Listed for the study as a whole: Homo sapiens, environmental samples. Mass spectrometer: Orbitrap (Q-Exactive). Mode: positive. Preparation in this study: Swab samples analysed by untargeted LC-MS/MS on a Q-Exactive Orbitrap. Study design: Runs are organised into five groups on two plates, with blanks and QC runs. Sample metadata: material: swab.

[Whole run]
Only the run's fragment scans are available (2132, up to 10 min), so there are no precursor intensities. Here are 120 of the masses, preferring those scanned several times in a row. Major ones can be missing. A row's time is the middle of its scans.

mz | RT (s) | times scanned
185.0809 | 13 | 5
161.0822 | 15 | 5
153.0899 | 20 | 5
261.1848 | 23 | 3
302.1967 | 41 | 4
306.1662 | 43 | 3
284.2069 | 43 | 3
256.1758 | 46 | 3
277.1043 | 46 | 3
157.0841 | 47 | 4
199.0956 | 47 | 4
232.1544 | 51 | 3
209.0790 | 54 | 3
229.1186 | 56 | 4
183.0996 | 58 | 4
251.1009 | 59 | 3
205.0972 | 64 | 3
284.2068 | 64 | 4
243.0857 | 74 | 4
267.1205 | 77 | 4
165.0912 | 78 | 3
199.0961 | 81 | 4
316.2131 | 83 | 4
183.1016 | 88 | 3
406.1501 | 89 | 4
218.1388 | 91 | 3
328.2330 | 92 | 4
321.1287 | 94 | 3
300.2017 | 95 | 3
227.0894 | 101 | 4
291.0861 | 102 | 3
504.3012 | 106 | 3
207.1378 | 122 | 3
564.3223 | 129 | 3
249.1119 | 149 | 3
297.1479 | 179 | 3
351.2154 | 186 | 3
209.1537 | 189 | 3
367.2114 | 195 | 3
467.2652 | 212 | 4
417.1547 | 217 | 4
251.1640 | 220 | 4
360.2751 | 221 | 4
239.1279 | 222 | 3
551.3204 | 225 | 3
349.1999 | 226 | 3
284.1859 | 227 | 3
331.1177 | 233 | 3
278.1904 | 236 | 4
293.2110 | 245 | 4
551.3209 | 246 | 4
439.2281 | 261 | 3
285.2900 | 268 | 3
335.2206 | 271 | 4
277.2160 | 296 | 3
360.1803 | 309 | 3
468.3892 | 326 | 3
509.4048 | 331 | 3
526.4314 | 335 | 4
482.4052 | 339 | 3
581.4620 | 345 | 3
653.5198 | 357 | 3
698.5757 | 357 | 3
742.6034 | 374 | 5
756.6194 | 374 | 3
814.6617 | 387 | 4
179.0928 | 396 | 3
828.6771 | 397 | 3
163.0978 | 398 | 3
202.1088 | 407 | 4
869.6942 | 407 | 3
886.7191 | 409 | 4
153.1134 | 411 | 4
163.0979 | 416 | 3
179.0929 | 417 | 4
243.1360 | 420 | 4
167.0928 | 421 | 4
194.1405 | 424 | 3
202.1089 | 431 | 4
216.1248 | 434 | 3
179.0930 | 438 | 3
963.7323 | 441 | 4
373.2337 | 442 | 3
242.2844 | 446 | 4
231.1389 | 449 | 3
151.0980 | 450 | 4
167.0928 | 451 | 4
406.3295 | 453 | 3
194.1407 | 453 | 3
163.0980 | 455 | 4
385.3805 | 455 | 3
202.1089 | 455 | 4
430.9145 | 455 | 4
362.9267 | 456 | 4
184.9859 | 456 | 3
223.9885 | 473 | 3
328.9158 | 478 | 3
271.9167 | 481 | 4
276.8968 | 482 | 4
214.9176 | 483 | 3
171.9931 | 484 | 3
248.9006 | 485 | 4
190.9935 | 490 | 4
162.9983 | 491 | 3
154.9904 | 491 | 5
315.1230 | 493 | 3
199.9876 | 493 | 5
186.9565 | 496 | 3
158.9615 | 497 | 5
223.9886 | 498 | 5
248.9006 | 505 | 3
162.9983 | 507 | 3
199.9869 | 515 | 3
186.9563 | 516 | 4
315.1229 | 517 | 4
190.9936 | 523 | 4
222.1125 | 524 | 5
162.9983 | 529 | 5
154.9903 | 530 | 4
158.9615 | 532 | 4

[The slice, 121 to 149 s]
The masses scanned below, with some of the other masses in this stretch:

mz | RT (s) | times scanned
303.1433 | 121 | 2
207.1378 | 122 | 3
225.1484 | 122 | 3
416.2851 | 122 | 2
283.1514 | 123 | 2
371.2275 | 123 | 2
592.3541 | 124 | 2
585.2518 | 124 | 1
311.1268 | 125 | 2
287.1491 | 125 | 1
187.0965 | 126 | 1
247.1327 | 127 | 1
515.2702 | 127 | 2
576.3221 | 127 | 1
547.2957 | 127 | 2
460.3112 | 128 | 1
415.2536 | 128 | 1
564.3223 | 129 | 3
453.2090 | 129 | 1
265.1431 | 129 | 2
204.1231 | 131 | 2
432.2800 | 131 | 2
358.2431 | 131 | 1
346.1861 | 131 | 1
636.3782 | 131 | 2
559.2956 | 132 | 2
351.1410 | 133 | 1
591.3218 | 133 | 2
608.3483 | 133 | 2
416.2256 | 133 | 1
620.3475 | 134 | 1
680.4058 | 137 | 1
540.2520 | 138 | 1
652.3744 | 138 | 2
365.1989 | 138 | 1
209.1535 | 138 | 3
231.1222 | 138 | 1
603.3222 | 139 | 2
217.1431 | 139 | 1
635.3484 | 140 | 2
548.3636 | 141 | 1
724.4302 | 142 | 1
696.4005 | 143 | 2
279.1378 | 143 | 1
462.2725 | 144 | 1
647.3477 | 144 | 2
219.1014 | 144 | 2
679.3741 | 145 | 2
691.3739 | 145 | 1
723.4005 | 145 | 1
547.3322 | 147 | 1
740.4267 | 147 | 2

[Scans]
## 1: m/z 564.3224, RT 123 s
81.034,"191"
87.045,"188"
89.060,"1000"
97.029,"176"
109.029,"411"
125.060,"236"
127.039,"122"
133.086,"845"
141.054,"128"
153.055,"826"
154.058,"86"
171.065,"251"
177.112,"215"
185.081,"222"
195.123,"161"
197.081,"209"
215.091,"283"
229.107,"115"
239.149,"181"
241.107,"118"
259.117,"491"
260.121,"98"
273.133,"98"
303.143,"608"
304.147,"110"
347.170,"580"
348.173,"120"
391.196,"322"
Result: Ion C23H50NO14+, likely [M+NH4]+ of C23H46O14; structure open. Estimated probability 0.77.
Fragment ions: 81.034 C5H5O+ | 87.045 C4H7O2+ | 89.060 C4H9O2+ | 97.029 C5H5O2+ | 109.029 C6H5O2+ | 125.060 C7H9O2+ | 127.039 C6H7O3+ | 133.086 C6H13O3+ | 141.054 C7H9O3+ | 153.055 C8H9O3+ | 171.065 C8H11O4+ | 177.112 C8H17O4+ | 185.081 C9H13O4+ | 195.123 C8H19O5+ | 197.081 C10H13O4+ | 215.091 C10H15O5+ | 229.107 C11H17O5+ | 239.149 C10H23O6+ | 241.107 C12H17O5+ | 259.117 C12H19O6+ | 273.133 C13H21O6+ | 303.143 C14H23O7+

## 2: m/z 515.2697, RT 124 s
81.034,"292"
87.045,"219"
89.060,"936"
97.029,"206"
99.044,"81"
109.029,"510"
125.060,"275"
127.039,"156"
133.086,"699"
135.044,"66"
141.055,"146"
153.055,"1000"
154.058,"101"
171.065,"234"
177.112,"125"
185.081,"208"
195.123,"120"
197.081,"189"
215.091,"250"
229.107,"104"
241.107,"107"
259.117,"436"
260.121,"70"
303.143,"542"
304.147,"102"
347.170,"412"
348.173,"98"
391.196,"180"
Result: Ion formula probably C22H43O13+. Estimated probability 0.56.
Fragment ions: 81.034 C5H5O+ | 87.045 C4H7O2+ | 89.060 C4H9O2+ | 97.029 C5H5O2+ | 99.044 C5H7O2+ | 109.029 C6H5O2+ | 125.060 C7H9O2+ | 127.039 C6H7O3+ | 133.086 C6H13O3+ | 135.044 C8H7O2+ | 141.055 C7H9O3+ | 153.055 C8H9O3+ | 171.065 C8H11O4+ | 177.112 C8H17O4+ | 185.081 C9H13O4+ | 195.123 C8H19O5+ | 197.081 C10H13O4+ | 215.091 C10H15O5+ | 229.107 C11H17O5+ | 241.107 C12H17O5+ | 259.117 C12H19O6+

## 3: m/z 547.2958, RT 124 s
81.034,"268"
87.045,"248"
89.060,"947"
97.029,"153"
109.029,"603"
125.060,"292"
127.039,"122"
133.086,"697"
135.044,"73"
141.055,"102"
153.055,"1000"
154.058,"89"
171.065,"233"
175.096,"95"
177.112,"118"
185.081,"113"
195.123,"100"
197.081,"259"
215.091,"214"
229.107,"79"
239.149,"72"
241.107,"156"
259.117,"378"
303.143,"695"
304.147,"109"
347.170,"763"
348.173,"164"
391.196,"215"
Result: Appears at about the same time as scan 1, and together they fit one molecule, C23H46O14, as [M+NH4]+ there and [M+H]+ here. The ion is then C23H47O14+.
Fragment ions: 81.034 C5H5O+ | 87.045 C4H7O2+ | 89.060 C4H9O2+ | 97.029 C5H5O2+ | 109.029 C6H5O2+ | 125.060 C7H9O2+ | 127.039 C6H7O3+ | 133.086 C6H13O3+ | 135.044 C8H7O2+ | 141.055 C7H9O3+ | 153.055 C8H9O3+ | 171.065 C8H11O4+ | 175.096 C8H15O4+ | 177.112 C8H17O4+ | 185.081 C9H13O4+ | 195.123 C8H19O5+ | 197.081 C10H13O4+ | 215.091 C10H15O5+ | 229.107 C11H17O5+ | 239.149 C10H23O6+ | 241.107 C12H17O5+ | 259.117 C12H19O6+

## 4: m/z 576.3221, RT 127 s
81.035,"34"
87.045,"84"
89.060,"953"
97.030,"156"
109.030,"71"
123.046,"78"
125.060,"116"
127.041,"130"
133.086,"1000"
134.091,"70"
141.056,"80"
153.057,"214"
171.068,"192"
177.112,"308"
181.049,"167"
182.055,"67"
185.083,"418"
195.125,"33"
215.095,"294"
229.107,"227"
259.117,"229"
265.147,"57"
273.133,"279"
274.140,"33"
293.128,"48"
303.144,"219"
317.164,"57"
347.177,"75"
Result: Ion formula probably C24H50NO14+. This ion alone may not settle the call. Estimated probability 0.75.
Fragment ions: 89.060 C4H9O2+ | 125.060 C7H9O2+ | 133.086 C6H13O3+ | 153.057 C11H7N+• | 171.068 C11H9NO+• | 177.112 C8H17O4+ | 181.049 C9H9O4+ | 185.083 C12H11NO+• | 215.095 C13H13NO2+• | 229.107 C11H17O5+ | 259.117 C12H19O6+ | 273.133 C13H21O6+ | 303.144 C14H23O7+

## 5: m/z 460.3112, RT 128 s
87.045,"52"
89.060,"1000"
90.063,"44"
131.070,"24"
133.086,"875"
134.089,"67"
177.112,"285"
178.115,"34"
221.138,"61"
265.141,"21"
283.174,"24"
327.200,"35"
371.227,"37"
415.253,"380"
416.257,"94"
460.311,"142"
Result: Tentatively PEG-10EO, CCOCCOCCOCCOCCOCCOCCOCCOCCOCCO (C20H42O10, [M+NH4]+). Estimated probability 0.55. Class: Organooxygen compounds.
Fragment ions: 87.045 C4H7O2+ | 89.060 C4H9O2+ | 133.086 C6H13O3+ | 177.112 C8H17O4+ | 221.138 C10H21O5+ | 415.253 C18H39O10+ (loss of C2H7N) | 460.311 precursor
Possible structures for C20H42O10 [M+NH4]+ (probability): PEG-10EO, CCOCCOCCOCCOCCOCCOCCOCCOCCOCCO, p=0.55 | not listed, p=0.45

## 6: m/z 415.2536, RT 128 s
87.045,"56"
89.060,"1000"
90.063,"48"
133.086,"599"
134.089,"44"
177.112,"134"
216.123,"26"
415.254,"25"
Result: Tentative: Nonaethylene glycol (C18H38O10, [M+H]+), OCCOCCOCCOCCOCCOCCOCCOCCOCCO, or a close isomer. Belongs to Organic oxygen compounds > Organooxygen compounds.
Fragment ions: 87.045 C4H7O2+ | 89.060 C4H9O2+ | 133.086 C6H13O3+ | 177.112 C8H17O4+ | 415.254 precursor

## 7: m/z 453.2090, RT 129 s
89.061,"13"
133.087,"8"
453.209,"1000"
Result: Appears at about the same time as scan 6, and the two masses fit one molecule, C18H38O10, as [M+H]+ there and [M+K]+ here. That would make the ion C18H38KO10+.

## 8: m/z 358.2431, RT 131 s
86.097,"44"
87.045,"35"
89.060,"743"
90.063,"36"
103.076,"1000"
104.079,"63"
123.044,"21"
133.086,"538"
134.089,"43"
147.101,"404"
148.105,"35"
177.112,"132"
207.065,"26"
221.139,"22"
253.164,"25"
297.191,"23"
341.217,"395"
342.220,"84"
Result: [M+NH4]+ of C15H32O8, probably COCCOCCOCCOCCOCCOCCOCCO. Estimated probability 0.76. Class: Organooxygen compounds.
Fragment ions: 89.060 C4H9O2+ | 103.076 C5H11O2+ from *CCOCCOC | 133.086 C6H13O3+ | 147.101 C7H15O3+ from *CCOCCOCCOC | 177.112 C8H17O4+ | 341.217 C15H33O8+ (loss of NH3)
Possible structures for C15H32O8 [M+NH4]+ (probability): COCCOCCOCCOCCOCCOCCOCCO, p=0.76 | not listed, p=0.24

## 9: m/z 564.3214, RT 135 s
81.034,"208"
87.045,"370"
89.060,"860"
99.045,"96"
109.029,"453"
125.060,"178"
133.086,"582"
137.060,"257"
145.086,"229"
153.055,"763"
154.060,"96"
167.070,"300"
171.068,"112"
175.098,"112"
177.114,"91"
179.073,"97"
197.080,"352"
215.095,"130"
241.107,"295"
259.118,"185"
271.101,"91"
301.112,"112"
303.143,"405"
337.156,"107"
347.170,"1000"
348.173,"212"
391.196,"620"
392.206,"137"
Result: Ion C23H50NO14+, likely [M+NH4]+ of C23H46O14; structure open. Estimated probability 0.75.
Fragment ions: 81.034 C5H5O+ | 87.045 C4H7O2+ | 89.060 C4H9O2+ | 109.029 C6H5O2+ | 125.060 C7H9O2+ | 133.086 C6H13O3+ | 137.060 C8H9O2+ | 145.086 C7H13O3+ | 153.055 C8H9O3+ | 167.070 C9H11O3+ | 171.068 C11H9NO+• | 175.098 C11H13NO+• | 197.080 C10H13O4+ | 215.095 C13H13NO2+• | 241.107 C12H17O5+ | 259.118 C12H19O6+ | 301.112 C10H21O10+ | 303.143 C14H23O7+

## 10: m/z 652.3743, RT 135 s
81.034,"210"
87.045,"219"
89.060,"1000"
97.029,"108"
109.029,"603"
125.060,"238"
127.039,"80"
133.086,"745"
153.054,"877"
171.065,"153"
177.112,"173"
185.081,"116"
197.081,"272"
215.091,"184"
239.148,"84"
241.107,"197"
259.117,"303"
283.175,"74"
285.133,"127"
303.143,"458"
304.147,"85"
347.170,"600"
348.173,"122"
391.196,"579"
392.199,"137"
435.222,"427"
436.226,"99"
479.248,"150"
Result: By mass alone: 153.054 C8H9O3+, 133.086 C6H13O3+, 127.039 C6H7O3+, 125.060 C7H9O2+, 109.029 C6H5O2+, 97.029 C5H5O2+, 89.060 C4H9O2+, 87.045 C4H7O2+, 81.034 C5H5O+. No confident formula. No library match.

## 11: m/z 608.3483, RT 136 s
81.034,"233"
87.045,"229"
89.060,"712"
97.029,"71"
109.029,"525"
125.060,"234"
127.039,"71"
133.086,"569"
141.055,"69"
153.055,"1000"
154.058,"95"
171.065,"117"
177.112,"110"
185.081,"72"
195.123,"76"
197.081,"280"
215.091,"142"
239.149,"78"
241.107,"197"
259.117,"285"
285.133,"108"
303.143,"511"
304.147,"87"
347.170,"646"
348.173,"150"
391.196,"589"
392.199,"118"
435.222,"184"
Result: By mass alone: 153.055 C8H9O3+, 141.055 C7H9O3+, 133.086 C6H13O3+, 127.039 C6H7O3+, 125.060 C7H9O2+, 109.029 C6H5O2+, 97.029 C5H5O2+, 89.060 C4H9O2+, 87.045 C4H7O2+, 81.034 C5H5O+. No confident formula. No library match.

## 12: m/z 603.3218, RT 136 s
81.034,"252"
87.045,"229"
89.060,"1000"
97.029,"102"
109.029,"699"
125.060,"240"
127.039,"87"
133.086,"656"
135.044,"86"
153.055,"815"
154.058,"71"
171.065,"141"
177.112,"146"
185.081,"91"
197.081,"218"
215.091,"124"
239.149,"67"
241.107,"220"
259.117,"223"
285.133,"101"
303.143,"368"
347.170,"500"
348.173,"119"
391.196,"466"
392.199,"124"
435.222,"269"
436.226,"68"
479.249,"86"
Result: By mass alone: 153.055 C8H9O3+, 133.086 C6H13O3+, 127.039 C6H7O3+, 125.060 C7H9O2+, 109.029 C6H5O2+, 97.029 C5H5O2+, 89.060 C4H9O2+, 87.045 C4H7O2+, 81.034 C5H5O+. No confident formula. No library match.

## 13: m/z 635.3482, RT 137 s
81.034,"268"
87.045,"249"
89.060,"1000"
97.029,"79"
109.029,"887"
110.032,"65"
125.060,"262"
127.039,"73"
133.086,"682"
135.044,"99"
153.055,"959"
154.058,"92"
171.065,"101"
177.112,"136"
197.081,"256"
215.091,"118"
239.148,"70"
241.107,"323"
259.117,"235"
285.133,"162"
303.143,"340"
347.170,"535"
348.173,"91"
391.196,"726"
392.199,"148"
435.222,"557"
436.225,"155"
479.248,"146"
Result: By mass alone: 153.055 C8H9O3+, 133.086 C6H13O3+, 127.039 C6H7O3+, 125.060 C7H9O2+, 109.029 C6H5O2+, 97.029 C5H5O2+, 89.060 C4H9O2+, 87.045 C4H7O2+, 81.034 C5H5O+. No confident formula. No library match.

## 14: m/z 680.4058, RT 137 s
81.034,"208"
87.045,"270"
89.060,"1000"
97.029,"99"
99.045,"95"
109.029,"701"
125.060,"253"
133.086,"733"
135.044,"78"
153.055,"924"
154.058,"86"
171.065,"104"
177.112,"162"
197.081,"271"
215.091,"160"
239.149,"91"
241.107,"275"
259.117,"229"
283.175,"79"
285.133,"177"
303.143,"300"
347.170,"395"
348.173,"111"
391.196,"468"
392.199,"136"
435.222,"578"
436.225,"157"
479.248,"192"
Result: By mass alone: 153.055 C8H9O3+, 133.086 C6H13O3+, 125.060 C7H9O2+, 109.029 C6H5O2+, 99.045 C5H7O2+, 97.029 C5H5O2+, 89.060 C4H9O2+, 87.045 C4H7O2+, 81.034 C5H5O+. No confident formula. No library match.

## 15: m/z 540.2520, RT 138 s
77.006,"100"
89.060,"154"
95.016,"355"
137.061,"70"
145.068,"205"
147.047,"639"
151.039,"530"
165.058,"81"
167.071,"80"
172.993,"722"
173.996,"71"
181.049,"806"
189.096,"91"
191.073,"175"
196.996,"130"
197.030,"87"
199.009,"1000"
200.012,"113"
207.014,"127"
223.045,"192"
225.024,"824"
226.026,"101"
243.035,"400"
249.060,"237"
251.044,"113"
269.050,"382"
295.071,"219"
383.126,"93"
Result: By mass alone: 167.071 C9H11O3+, 89.060 C4H9O2+. Candidate ion formulas, none certain: C29H38N3O5S+, score 0.23. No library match.

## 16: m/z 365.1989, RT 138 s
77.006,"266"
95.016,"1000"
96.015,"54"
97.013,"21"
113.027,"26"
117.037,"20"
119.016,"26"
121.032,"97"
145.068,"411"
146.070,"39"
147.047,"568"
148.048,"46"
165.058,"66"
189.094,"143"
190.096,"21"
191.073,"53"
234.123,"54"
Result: Candidate ion formulas, none certain: C17H33O6S+, score 0.18. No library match.

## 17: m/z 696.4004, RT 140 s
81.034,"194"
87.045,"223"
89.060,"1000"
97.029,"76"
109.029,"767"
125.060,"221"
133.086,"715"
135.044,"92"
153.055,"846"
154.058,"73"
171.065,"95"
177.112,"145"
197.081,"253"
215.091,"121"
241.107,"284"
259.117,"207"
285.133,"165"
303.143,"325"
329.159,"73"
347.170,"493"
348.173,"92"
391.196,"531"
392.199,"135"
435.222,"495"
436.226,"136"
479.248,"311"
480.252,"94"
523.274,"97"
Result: By mass alone: 153.055 C8H9O3+, 133.086 C6H13O3+, 125.060 C7H9O2+, 109.029 C6H5O2+, 97.029 C5H5O2+, 89.060 C4H9O2+, 87.045 C4H7O2+, 81.034 C5H5O+. No confident formula. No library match.

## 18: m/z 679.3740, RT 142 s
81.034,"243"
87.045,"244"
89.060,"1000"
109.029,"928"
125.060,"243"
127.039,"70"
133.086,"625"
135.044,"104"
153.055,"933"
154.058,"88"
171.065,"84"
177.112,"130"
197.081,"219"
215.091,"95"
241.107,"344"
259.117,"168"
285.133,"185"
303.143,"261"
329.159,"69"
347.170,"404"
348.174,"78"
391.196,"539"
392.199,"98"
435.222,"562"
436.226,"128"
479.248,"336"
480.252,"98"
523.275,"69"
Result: By mass alone: 153.055 C8H9O3+, 133.086 C6H13O3+, 127.039 C6H7O3+, 125.060 C7H9O2+, 109.029 C6H5O2+, 89.060 C4H9O2+, 87.045 C4H7O2+, 81.034 C5H5O+. No confident formula. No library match.

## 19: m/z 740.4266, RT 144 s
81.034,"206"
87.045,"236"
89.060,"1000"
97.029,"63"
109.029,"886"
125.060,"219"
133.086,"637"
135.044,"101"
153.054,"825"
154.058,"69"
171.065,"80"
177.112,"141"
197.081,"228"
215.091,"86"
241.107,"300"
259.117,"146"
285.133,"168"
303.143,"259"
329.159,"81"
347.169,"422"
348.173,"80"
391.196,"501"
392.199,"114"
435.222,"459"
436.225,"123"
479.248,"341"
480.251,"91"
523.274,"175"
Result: By mass alone: 153.054 C8H9O3+, 133.086 C6H13O3+, 125.060 C7H9O2+, 109.029 C6H5O2+, 97.029 C5H5O2+, 89.060 C4H9O2+, 87.045 C4H7O2+, 81.034 C5H5O+. No confident formula. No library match.

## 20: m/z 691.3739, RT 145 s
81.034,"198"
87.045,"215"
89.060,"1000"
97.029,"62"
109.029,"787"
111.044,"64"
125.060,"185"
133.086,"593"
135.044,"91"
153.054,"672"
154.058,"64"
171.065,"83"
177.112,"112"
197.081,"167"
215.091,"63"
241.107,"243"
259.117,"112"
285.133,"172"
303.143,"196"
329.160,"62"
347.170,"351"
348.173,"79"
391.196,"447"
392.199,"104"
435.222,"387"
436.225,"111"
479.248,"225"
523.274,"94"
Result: By mass alone: 153.054 C8H9O3+, 133.086 C6H13O3+, 125.060 C7H9O2+, 111.044 C6H7O2+, 109.029 C6H5O2+, 97.029 C5H5O2+, 89.060 C4H9O2+, 87.045 C4H7O2+, 81.034 C5H5O+. No confident formula. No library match.

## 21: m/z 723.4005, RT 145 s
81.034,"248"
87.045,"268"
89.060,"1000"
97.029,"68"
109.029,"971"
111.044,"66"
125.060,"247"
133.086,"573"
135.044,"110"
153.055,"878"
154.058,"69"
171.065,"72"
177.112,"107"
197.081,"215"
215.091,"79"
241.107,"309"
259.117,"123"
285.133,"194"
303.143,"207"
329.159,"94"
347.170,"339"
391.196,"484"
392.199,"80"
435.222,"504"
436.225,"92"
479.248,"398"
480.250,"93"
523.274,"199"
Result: By mass alone: 153.055 C8H9O3+, 133.086 C6H13O3+, 125.060 C7H9O2+, 111.044 C6H7O2+, 109.029 C6H5O2+, 97.029 C5H5O2+, 89.060 C4H9O2+, 87.045 C4H7O2+, 81.034 C5H5O+. No confident formula. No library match.

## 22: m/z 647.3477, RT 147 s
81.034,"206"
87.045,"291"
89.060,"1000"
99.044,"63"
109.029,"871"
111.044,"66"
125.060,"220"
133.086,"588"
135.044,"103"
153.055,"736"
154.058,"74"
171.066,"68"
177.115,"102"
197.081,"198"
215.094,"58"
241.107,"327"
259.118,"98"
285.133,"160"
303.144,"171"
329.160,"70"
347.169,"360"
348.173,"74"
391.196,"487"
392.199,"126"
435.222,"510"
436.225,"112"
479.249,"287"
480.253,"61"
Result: By mass alone: 171.066 C8H11O4+, 153.055 C8H9O3+, 133.086 C6H13O3+, 125.060 C7H9O2+, 111.044 C6H7O2+, 109.029 C6H5O2+, 99.044 C5H7O2+, 89.060 C4H9O2+, 87.045 C4H7O2+, 81.034 C5H5O+. No confident formula. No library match.

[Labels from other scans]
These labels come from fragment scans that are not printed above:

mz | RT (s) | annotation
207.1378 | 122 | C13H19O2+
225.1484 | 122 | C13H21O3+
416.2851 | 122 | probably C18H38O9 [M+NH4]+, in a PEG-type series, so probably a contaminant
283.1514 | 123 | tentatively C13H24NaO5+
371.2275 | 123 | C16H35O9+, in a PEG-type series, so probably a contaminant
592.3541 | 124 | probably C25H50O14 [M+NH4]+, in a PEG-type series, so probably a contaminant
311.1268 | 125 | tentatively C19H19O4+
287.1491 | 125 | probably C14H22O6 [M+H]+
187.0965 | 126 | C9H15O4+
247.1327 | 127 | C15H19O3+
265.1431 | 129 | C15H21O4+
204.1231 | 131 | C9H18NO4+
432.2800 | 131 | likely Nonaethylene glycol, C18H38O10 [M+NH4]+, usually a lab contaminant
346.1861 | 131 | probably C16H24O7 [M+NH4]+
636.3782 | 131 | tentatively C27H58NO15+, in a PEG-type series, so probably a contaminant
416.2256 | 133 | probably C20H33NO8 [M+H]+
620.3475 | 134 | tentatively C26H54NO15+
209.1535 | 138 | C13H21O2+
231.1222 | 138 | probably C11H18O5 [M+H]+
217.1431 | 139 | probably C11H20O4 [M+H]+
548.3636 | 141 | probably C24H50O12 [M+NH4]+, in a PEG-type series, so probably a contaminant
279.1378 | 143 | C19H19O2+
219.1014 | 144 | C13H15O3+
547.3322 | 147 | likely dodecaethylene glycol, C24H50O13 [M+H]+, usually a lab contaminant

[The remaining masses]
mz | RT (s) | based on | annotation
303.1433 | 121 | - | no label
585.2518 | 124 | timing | probably [M+K]+ of the molecule that gives 564.3223 (C23H46O14), in a PEG-type series, so probably a contaminant
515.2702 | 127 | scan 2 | tentatively C22H43O13+, in a PEG-type series, so probably a contaminant
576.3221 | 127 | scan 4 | tentatively C24H50NO14+
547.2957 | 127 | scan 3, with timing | probably [M+H]+ of the molecule that gives 564.3223 (C23H46O14), in a PEG-type series, so probably a contaminant
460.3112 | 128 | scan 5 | tentatively PEG-10EO, C20H42O10 [M+NH4]+, usually a lab contaminant
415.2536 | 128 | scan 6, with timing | probably [M+H]+ of the molecule that gives 432.2800 (likely Nonaethylene glycol), usually a lab contaminant
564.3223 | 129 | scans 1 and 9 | probably C23H46O14 [M+NH4]+, in a PEG-type series, so probably a contaminant
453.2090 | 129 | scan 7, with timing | probably [M+K]+ of the molecule that gives 432.2800 (likely Nonaethylene glycol), usually a lab contaminant
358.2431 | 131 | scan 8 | likely COCCOCCOCCOCCOCCOCCOCCO, C15H32O8 [M+NH4]+, usually a lab contaminant
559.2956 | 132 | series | likely an ethoxylated polymer, in a series 44.026 Da apart in neutral mass
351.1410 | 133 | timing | probably [M+Na]+ of the molecule that gives 346.1861 (C16H24O7)
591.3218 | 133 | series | likely an ethoxylated polymer, in a series 44.026 Da apart in neutral mass
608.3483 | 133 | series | likely an ethoxylated polymer, in a series 44.026 Da apart in neutral mass
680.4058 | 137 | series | likely an ethoxylated polymer, in a series 44.026 Da apart in neutral mass
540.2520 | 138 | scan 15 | no label
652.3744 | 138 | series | likely an ethoxylated polymer, in a series 44.026 Da apart in neutral mass
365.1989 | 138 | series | likely an ethoxylated polymer, in a series 44.026 Da apart in neutral mass
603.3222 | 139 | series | likely an ethoxylated polymer, in a series 44.026 Da apart in neutral mass
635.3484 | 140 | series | likely an ethoxylated polymer, in a series 44.026 Da apart in neutral mass
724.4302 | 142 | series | likely an ethoxylated polymer, in a series 44.026 Da apart in neutral mass
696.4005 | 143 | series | likely an ethoxylated polymer, in a series 44.026 Da apart in neutral mass
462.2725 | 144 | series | likely an ethoxylated polymer, in a series 44.026 Da apart in neutral mass
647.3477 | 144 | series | likely an ethoxylated polymer, in a series 44.026 Da apart in neutral mass
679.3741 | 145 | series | likely an ethoxylated polymer, in a series 44.026 Da apart in neutral mass
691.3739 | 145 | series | likely an ethoxylated polymer, in a series 44.026 Da apart in neutral mass
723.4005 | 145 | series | likely an ethoxylated polymer, in a series 44.026 Da apart in neutral mass
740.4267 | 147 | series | likely an ethoxylated polymer, in a series 44.026 Da apart in neutral mass

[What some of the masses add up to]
- At 129 s, 3 masses probably come from one molecule, C23H46O14, in a PEG-type series, so probably a contaminant: 564.3223 [M+NH4]+, 547.2957 [M+H]+ and 585.2518 [M+K]+.
- At 131 s, 3 masses probably come from one molecule, likely Nonaethylene glycol (C18H38O10), usually a lab contaminant: 432.2800 [M+NH4]+, 415.2536 [M+H]+ and 453.2090 [M+K]+.
- At 131 s, 2 masses probably come from one molecule, C16H24O7: 346.1861 [M+NH4]+ and 351.1410 [M+Na]+.